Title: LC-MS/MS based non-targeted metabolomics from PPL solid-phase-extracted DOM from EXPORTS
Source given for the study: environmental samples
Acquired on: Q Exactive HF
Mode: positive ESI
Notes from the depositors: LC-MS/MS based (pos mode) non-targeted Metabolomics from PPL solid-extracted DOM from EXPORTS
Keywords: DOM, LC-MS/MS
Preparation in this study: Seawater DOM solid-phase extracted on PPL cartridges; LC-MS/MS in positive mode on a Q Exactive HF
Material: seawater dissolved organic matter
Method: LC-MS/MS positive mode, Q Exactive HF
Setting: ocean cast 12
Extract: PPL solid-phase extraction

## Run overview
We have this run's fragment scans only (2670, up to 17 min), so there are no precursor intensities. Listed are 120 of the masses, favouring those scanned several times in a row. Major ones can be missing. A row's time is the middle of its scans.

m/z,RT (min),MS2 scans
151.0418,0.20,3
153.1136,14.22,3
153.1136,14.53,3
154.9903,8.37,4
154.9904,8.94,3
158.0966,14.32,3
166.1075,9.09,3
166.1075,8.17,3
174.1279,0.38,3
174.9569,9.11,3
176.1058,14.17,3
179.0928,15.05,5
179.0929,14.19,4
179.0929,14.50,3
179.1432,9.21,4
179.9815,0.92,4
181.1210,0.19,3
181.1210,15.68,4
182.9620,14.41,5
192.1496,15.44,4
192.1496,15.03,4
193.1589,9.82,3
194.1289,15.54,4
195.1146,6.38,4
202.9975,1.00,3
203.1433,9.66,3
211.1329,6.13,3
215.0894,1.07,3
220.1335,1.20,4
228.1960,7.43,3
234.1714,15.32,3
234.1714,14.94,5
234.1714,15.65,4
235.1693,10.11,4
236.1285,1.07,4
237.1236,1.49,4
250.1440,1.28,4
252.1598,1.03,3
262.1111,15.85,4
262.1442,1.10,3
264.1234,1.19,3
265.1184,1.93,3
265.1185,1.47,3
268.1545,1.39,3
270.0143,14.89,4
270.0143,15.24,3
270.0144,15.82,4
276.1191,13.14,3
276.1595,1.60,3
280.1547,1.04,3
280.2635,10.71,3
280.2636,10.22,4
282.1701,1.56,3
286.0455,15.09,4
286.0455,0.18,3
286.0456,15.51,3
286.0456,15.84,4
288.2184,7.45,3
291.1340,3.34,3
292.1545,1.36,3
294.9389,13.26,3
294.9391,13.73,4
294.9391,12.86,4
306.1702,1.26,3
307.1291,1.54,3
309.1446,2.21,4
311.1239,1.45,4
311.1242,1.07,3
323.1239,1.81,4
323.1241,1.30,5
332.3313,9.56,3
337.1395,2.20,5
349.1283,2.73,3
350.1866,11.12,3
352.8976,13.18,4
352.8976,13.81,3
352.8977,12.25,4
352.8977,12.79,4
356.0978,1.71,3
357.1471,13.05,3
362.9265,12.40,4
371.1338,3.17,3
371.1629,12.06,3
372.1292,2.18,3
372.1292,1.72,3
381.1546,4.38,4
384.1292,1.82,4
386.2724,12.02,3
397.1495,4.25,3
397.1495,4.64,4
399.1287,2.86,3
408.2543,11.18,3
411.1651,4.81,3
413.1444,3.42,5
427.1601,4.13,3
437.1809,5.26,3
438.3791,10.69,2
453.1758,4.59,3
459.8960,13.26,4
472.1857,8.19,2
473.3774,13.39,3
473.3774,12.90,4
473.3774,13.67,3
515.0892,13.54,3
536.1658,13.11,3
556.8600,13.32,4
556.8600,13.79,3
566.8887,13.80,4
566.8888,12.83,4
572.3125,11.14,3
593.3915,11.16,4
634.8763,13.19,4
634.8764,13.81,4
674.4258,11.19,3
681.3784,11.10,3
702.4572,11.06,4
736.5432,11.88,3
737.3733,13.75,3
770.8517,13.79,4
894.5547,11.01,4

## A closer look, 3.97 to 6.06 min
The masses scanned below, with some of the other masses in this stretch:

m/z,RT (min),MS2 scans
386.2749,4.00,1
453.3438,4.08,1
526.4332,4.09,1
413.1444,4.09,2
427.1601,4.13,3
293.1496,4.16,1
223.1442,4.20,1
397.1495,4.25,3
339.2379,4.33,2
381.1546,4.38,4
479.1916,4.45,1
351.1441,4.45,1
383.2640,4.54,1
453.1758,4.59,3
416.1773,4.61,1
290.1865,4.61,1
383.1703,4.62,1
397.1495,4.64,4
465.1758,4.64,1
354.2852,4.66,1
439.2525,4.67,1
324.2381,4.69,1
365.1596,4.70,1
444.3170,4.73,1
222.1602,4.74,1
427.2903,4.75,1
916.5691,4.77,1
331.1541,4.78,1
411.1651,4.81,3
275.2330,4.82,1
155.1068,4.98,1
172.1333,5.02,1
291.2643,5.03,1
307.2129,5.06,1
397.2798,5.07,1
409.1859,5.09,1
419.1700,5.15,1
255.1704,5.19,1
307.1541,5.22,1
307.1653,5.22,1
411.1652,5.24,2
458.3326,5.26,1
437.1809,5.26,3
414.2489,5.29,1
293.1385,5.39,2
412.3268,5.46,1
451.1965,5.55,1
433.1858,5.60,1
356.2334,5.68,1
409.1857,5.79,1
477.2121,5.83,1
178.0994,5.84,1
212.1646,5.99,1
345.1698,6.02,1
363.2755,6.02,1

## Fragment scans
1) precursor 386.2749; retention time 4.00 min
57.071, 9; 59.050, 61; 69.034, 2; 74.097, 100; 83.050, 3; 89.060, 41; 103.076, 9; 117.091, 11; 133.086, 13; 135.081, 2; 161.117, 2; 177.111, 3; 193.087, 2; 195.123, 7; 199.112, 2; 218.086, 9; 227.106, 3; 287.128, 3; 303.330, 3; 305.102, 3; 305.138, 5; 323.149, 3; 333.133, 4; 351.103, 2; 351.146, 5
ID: Ion formula probably C17H40NO8+.
Annotated peaks:
57.071: C4H9+
59.050: C3H7O+
89.060: C4H9O2+
103.076: C5H11O2+
117.091: C6H13O2+
133.086: C6H13O3+
195.123: C8H19O5+

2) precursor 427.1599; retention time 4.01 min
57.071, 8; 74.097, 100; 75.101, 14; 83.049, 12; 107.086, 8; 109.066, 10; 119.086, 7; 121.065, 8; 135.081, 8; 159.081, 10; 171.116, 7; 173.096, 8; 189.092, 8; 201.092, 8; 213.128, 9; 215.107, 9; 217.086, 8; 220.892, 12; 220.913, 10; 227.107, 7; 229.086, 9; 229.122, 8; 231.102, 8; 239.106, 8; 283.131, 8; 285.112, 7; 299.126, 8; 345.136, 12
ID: Ion formula C20H27O10+; adduct and structure open. A better scan would help confirm this. Some main peaks are unassigned, so the spectrum may be mixed.

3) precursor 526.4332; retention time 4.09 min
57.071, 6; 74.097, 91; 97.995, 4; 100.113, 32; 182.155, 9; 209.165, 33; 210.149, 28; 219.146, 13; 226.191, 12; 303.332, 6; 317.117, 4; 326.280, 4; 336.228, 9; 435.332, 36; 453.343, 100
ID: Small ions: 100.113 C6H14N+, 74.097 C4H12N+. No formula scored well. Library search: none.

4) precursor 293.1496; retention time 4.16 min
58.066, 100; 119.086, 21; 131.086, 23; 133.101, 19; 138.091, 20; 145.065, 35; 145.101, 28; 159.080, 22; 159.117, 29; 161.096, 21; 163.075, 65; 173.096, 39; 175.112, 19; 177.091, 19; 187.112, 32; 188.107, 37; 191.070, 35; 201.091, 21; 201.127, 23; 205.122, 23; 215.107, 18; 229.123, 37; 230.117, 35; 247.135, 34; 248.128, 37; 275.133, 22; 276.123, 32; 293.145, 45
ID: Ion C15H21N2O4+, likely [M+H]+ of C15H20N2O4; structure open. A better scan would help confirm this.
Annotated peaks:
58.066: C3H8N+
119.086: C9H11+
131.086: C10H11+
133.101: C10H13+
138.091: C8H12NO+
145.065: C10H9O+
145.101: C11H13+
159.080: C11H11O+
159.117: C12H15+
161.096: C11H13O+
163.075: C10H11O2+
173.096: C12H13O+
175.112: C12H15O+
177.091: C11H13O2+
187.112: C13H15O+
191.070: C11H11O3+
201.091: C13H13O2+ loss of C2H8N2O2
201.127: C14H17O+ loss of CH4N2O3
205.122: C13H17O2+ loss of C2H4N2O2
215.107: C14H15O2+ loss of CH6N2O2
230.117: C14H16NO2+ loss of CH5NO2
276.123: C15H18NO4+ loss of NH3

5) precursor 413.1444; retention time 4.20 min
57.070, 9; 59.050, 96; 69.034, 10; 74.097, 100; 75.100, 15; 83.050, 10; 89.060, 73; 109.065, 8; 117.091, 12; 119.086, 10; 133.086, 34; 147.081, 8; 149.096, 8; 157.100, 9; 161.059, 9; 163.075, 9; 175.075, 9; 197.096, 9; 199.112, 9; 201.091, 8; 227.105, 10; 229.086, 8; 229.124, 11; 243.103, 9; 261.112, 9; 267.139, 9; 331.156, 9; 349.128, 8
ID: Ion C19H25O10+, likely [M+H]+ of C19H24O10; structure open. A better scan would help confirm this.
Annotated peaks:
57.070: C4H9+
59.050: C3H7O+
69.034: C4H5O+
83.050: C5H7O+
89.060: C4H9O2+
109.065: C7H9O+
117.091: C6H13O2+
119.086: C9H11+
133.086: C6H13O3+
147.081: C10H11O+
149.096: C10H13O+
161.059: C10H9O2+
163.075: C10H11O2+
175.075: C11H11O2+
197.096: C14H13O+
199.112: C14H15O+
229.124: C15H17O2+
243.103: C15H15O3+
267.139: C18H19O2+

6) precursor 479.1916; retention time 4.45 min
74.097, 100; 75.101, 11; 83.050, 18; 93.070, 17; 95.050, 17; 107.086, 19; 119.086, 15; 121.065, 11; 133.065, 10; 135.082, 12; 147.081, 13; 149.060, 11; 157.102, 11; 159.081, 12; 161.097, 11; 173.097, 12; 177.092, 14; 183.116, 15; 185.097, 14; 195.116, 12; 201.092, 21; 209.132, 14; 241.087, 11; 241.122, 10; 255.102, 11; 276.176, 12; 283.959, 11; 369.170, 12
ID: Small ions: 157.102 C12H13+, 121.065 C8H9O+, 119.086 C9H11+, 107.086 C8H11+, 95.050 C6H7O+, 93.070 C7H9+, 83.050 C5H7O+, 74.097 C4H12N+. No formula scored well. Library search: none.

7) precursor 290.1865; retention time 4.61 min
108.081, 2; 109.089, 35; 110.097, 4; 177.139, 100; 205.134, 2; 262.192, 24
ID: Ion formula probably C16H24N3O2+.
Annotated peaks:
177.139: C11H17N2+
262.192: C15H24N3O+ loss of CO

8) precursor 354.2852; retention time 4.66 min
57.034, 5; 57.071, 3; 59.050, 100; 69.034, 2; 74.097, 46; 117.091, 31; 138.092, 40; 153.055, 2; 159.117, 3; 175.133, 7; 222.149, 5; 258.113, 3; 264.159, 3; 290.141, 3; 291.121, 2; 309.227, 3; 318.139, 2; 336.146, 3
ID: Ion formula C17H40NO6+; adduct and structure open. Class: Organooxygen compounds.
Annotated peaks:
57.034: C3H5O+
59.050: C3H7O+
117.091: C6H13O2+
175.133: C9H19O3+

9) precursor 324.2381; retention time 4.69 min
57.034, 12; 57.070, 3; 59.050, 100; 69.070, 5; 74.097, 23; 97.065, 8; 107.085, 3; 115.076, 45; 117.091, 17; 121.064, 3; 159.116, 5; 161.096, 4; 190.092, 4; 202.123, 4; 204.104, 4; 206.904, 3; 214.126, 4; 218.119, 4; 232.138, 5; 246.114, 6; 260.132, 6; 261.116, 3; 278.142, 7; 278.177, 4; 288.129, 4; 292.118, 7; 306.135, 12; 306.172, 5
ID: Ion formula C15H34NO6+; adduct and structure open.
Annotated peaks:
57.034: C3H5O+
59.050: C3H7O+
69.070: C5H9+
97.065: C6H9O+
115.076: C6H11O2+
117.091: C6H13O2+

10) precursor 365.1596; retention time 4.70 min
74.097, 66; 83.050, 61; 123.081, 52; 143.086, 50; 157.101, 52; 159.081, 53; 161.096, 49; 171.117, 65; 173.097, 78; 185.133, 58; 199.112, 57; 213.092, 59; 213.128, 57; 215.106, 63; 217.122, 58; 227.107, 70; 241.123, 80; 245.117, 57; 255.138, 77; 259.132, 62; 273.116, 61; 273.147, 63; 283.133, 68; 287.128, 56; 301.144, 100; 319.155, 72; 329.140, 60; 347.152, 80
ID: Ion C19H25O7+, likely [M+H]+ of C19H24O7; structure open.
Annotated peaks:
83.050: C5H7O+
123.081: C8H11O+
143.086: C11H11+
157.101: C12H13+
159.081: C11H11O+
161.096: C11H13O+
171.117: C13H15+
173.097: C12H13O+
185.133: C14H17+
199.112: C14H15O+
213.092: C14H13O2+
213.128: C15H17O+
217.122: C14H17O2+
227.107: C15H15O2+
241.123: C16H17O2+
245.117: C15H17O3+
255.138: C17H19O2+
283.133: C18H19O3+
287.128: C17H19O4+ loss of C2H6O3
301.144: C18H21O4+ loss of CH2O2 + H2O
319.155: C18H23O5+ loss of CH2O2
329.140: C19H21O5+ loss of 2 H2O

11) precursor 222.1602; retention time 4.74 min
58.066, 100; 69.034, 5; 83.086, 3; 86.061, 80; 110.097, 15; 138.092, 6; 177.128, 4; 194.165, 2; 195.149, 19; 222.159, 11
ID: Ion formula C12H20N3O+; adduct and structure open.
Annotated peaks:
58.066: C3H8N+
69.034: C4H5O+
86.061: C4H8NO+
110.097: C7H12N+
138.092: C8H12NO+ loss of C4H8N2
195.149: C11H19N2O+ loss of HCN
222.159: precursor

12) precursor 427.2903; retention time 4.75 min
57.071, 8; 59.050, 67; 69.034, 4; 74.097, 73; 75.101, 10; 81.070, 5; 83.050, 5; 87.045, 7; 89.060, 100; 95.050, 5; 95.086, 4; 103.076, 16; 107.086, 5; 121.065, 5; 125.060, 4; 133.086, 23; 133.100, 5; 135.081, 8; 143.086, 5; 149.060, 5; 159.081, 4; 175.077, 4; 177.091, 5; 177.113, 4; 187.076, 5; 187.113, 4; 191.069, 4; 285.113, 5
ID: Small ions: 135.081 C9H11O+, 133.086 C6H13O3+, 103.076 C5H11O2+, 89.060 C4H9O2+, 87.045 C4H7O2+, 74.097 C4H12N+. No formula scored well. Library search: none.

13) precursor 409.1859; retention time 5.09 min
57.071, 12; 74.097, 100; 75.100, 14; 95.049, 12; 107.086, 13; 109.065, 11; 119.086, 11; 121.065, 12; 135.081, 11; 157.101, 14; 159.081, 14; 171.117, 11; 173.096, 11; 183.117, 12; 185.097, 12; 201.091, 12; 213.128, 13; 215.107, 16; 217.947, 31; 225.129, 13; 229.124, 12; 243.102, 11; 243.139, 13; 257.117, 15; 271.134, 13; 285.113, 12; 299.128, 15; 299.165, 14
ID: Ion formula probably C21H29O8+.
Annotated peaks:
57.071: C4H9+
95.049: C6H7O+
107.086: C8H11+
109.065: C7H9O+
119.086: C9H11+
121.065: C8H9O+
135.081: C9H11O+
157.101: C12H13+
159.081: C11H11O+
171.117: C13H15+
173.096: C12H13O+
183.117: C14H15+
185.097: C13H13O+
201.091: C13H13O2+
213.128: C15H17O+
215.107: C14H15O2+
225.129: C16H17O+
229.124: C15H17O2+
243.102: C15H15O3+
243.139: C16H19O2+
271.134: C17H19O3+
299.165: C19H23O3+

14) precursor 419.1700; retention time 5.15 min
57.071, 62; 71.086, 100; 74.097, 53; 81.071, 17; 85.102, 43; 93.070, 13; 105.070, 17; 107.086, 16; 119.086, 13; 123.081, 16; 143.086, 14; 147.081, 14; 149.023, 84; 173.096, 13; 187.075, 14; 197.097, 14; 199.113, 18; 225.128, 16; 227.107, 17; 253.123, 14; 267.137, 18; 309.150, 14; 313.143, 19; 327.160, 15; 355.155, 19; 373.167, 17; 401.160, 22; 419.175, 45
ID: Ion formula C22H27O8+; adduct and structure open.
Annotated peaks:
57.071: C4H9+
71.086: C5H11+
81.071: C6H9+
85.102: C6H13+
93.070: C7H9+
105.070: C8H9+
107.086: C8H11+
119.086: C9H11+
123.081: C8H11O+
143.086: C11H11+
147.081: C10H11O+
149.023: C8H5O3+
173.096: C12H13O+
187.075: C12H11O2+
197.097: C14H13O+
199.113: C14H15O+
225.128: C16H17O+
227.107: C15H15O2+
253.123: C17H17O2+
309.150: C20H21O3+
327.160: C20H23O4+ loss of C2H4O4
355.155: C21H23O5+ loss of CH2O2 + H2O
401.160: C22H25O7+ loss of H2O
419.175: precursor
Structure candidates for C22H26O8 [M+H]+, most likely first:
pseudolaric acid C2, CC(=O)OC12CCC(C(=O)O)=CCC13CCC2C(C)(C=CC=C(C)C(=O)O)OC3=O, p=0.15
other, p=0.85

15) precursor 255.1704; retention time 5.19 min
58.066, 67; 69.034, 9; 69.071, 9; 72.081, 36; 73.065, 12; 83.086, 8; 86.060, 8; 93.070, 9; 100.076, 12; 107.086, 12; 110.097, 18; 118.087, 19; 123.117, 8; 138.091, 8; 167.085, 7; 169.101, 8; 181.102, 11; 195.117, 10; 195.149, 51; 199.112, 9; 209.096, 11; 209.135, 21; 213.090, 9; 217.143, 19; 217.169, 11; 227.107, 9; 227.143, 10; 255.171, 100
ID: Ion C13H23N2O3+, likely [M+H]+ of C13H22N2O3; structure open. Class: Carboxylic acids and derivatives.
Annotated peaks:
58.066: C3H8N+
69.034: C4H5O+
69.071: C5H9+
72.081: C4H10N+
73.065: C4H9O+
83.086: C6H11+
86.060: C4H8NO+
93.070: C7H9+
100.076: C5H10NO+
107.086: C8H11+
110.097: C7H12N+
118.087: C5H12NO2+
123.117: C9H15+
138.091: C8H12NO+
195.149: C11H19N2O+ loss of C2H4O2
255.171: precursor

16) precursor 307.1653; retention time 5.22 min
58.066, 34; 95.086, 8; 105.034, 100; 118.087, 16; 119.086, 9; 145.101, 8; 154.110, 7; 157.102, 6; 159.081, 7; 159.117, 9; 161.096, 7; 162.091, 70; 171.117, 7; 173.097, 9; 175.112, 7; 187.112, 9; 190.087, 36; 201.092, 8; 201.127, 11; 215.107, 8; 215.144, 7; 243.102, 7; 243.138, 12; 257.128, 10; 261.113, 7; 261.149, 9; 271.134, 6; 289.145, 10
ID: Ion C16H23N2O4+, likely [M+H]+ of C16H22N2O4; structure open.
Annotated peaks:
58.066: C3H8N+
95.086: C7H11+
105.034: C7H5O+
118.087: C5H12NO2+
119.086: C9H11+
145.101: C11H13+
157.102: C12H13+
159.081: C11H11O+
159.117: C12H15+
161.096: C11H13O+
162.091: C10H12NO+
171.117: C13H15+
173.097: C12H13O+
175.112: C12H15O+
187.112: C13H15O+
190.087: C11H12NO2+
201.092: C13H13O2+
215.107: C14H15O2+ loss of C2H8N2O2
215.144: C15H19O+ loss of CH4N2O3
243.102: C15H15O3+
257.128: C15H17N2O2+
261.113: C15H17O4+ loss of CH6N2

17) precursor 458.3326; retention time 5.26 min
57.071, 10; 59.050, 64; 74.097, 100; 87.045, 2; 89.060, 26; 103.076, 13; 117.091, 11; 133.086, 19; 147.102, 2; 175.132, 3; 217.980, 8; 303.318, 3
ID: Ion formula probably C21H48NO9+.
Annotated peaks:
57.071: C4H9+
59.050: C3H7O+
89.060: C4H9O2+
103.076: C5H11O2+
117.091: C6H13O2+
133.086: C6H13O3+

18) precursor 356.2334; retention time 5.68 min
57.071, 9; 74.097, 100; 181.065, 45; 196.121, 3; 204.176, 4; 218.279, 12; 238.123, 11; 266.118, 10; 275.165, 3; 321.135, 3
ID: Level 4: C21H29N3O2 | [M+H]+.
Annotated peaks:
57.071: C4H9+
74.097: C4H12N+
181.065: C13H9O+
238.123: C16H16NO+

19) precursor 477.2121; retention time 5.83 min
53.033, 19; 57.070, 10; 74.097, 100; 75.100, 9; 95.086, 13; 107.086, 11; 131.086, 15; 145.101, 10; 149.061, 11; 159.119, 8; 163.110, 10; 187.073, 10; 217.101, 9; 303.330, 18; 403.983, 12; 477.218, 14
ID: Small ions: 131.086 C10H11+, 107.086 C8H11+, 95.086 C7H11+, 57.070 C4H9+. No formula scored well. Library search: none.

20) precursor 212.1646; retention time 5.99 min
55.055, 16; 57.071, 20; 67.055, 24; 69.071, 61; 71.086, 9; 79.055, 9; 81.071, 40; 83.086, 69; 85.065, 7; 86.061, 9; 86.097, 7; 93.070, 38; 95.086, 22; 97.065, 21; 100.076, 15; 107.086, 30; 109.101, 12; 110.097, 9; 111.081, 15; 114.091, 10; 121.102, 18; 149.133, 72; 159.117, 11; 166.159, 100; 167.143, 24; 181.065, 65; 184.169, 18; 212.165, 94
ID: Ion formula C12H22NO2+; adduct and structure open.
Annotated peaks:
55.055: C4H7+
57.071: C4H9+
67.055: C5H7+
69.071: C5H9+
71.086: C5H11+
79.055: C6H7+
81.071: C6H9+
83.086: C6H11+
85.065: C5H9O+
86.061: C4H8NO+
86.097: C5H12N+
93.070: C7H9+
95.086: C7H11+
97.065: C6H9O+
100.076: C5H10NO+
107.086: C8H11+
109.101: C8H13+
110.097: C7H12N+
111.081: C7H11O+
114.091: C6H12NO+ loss of C6H10O
121.102: C9H13+ loss of C3H9NO2
149.133: C11H17+ loss of CH5NO2
159.117: C12H15+ loss of 2 H2O + NH3
166.159: C11H20N+ loss of CH2O2
167.143: C11H19O+ loss of CH3NO
212.165: precursor
Structure candidates, most likely first:
azacyclotridecane-2,13-dione, O=C1CCCCCCCCCCC(=O)N1 as [M+H]+, p=0.16
12-amino-12-oxododecanoic acid, NC(=O)CCCCCCCCCCC(=O)O as [M+H-H2O]+ (in silico), p=0.09
other, p=0.75

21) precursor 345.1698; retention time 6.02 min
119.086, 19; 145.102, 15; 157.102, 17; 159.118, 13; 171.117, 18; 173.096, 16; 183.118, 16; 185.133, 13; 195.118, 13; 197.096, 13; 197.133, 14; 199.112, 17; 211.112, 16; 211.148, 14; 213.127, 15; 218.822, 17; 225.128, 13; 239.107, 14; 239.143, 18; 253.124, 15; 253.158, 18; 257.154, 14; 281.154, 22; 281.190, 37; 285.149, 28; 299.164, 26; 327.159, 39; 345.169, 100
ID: Ion formula C20H25O5+; adduct and structure open.
Annotated peaks:
119.086: C9H11+
145.102: C11H13+
157.102: C12H13+
159.118: C12H15+
171.117: C13H15+
173.096: C12H13O+
183.118: C14H15+
185.133: C14H17+
195.118: C15H15+
197.096: C14H13O+
197.133: C15H17+
199.112: C14H15O+
211.112: C15H15O+
211.148: C16H19+
213.127: C15H17O+
225.128: C16H17O+
239.107: C16H15O2+
239.143: C17H19O+
253.124: C17H17O2+ loss of C3H8O3
257.154: C17H21O2+ loss of C3H4O3
281.154: C19H21O2+ loss of CH2O2 + H2O
285.149: C18H21O3+ loss of C2H4O2
327.159: C20H23O4+ loss of H2O
345.169: precursor

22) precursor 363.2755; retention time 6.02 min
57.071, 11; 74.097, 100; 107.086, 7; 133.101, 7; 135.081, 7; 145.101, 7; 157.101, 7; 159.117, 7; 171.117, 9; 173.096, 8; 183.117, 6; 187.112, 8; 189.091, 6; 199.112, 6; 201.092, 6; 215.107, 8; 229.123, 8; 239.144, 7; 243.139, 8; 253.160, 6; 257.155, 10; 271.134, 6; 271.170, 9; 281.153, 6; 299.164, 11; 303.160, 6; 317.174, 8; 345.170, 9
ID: Small ions: 159.117 C12H15+, 157.101 C12H13+, 145.101 C11H13+, 135.081 C9H11O+, 133.101 C10H13+, 107.086 C8H11+, 74.097 C4H12N+. Formula candidates: C20H35N4O2+ 0.27. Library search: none.

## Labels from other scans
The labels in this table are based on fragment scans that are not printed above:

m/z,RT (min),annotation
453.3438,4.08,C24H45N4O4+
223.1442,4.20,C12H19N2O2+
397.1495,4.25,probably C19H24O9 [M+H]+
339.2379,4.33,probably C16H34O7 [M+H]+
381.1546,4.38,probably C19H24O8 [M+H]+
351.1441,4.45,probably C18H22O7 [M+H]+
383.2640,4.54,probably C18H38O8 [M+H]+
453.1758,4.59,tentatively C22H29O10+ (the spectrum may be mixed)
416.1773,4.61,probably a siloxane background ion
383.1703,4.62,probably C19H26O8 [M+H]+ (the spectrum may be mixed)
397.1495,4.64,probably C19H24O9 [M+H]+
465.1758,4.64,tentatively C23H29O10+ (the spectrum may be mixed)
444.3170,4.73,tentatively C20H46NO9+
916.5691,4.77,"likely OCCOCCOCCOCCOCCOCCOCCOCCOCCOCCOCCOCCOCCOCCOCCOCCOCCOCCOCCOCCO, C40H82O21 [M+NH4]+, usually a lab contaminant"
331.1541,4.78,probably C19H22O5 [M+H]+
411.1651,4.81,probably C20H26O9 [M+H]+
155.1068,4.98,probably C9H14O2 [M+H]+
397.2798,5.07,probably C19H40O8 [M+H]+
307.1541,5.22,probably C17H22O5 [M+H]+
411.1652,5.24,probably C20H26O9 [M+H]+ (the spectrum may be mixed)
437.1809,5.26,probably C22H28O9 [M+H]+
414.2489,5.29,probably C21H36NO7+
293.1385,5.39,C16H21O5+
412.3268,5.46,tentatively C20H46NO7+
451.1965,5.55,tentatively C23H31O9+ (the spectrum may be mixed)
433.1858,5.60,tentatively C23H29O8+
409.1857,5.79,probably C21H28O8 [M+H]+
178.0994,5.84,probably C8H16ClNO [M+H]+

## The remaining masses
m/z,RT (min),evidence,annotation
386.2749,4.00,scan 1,tentatively C17H40NO8+
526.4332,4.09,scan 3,unknown
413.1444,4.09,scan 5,probably C19H24O10 [M+H]+
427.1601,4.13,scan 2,probably C20H27O10+ (the spectrum may be mixed)
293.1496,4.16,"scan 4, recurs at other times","probably C15H20N2O4 [M+H]+ (perhaps background, or a peak's tail)"
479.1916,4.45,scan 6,unknown
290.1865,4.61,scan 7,tentatively C16H24N3O2+
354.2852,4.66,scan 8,C17H40NO6+
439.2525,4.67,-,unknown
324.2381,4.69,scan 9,C15H34NO6+
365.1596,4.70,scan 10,probably C19H24O7 [M+H]+
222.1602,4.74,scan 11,C12H20N3O+
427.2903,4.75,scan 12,unknown
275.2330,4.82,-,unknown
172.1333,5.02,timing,probably [M+NH4]+ of the molecule that gives 155.1068 (C9H14O2)
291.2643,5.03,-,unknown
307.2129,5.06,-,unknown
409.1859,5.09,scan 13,tentatively C21H29O8+
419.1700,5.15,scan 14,C22H27O8+
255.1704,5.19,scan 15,probably C13H22N2O3 [M+H]+
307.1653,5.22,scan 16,probably C16H22N2O4 [M+H]+
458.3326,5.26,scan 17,tentatively C21H48NO9+
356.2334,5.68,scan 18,probably C21H29N3O2 [M+H]+
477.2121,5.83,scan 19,unknown
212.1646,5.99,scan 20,C12H22NO2+
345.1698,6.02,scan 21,C20H25O5+
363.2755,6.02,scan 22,unknown

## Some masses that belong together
- At 4.98 min, 2 masses probably come from one molecule, C9H14O2: 155.1068 [M+H]+ and 172.1333 [M+NH4]+.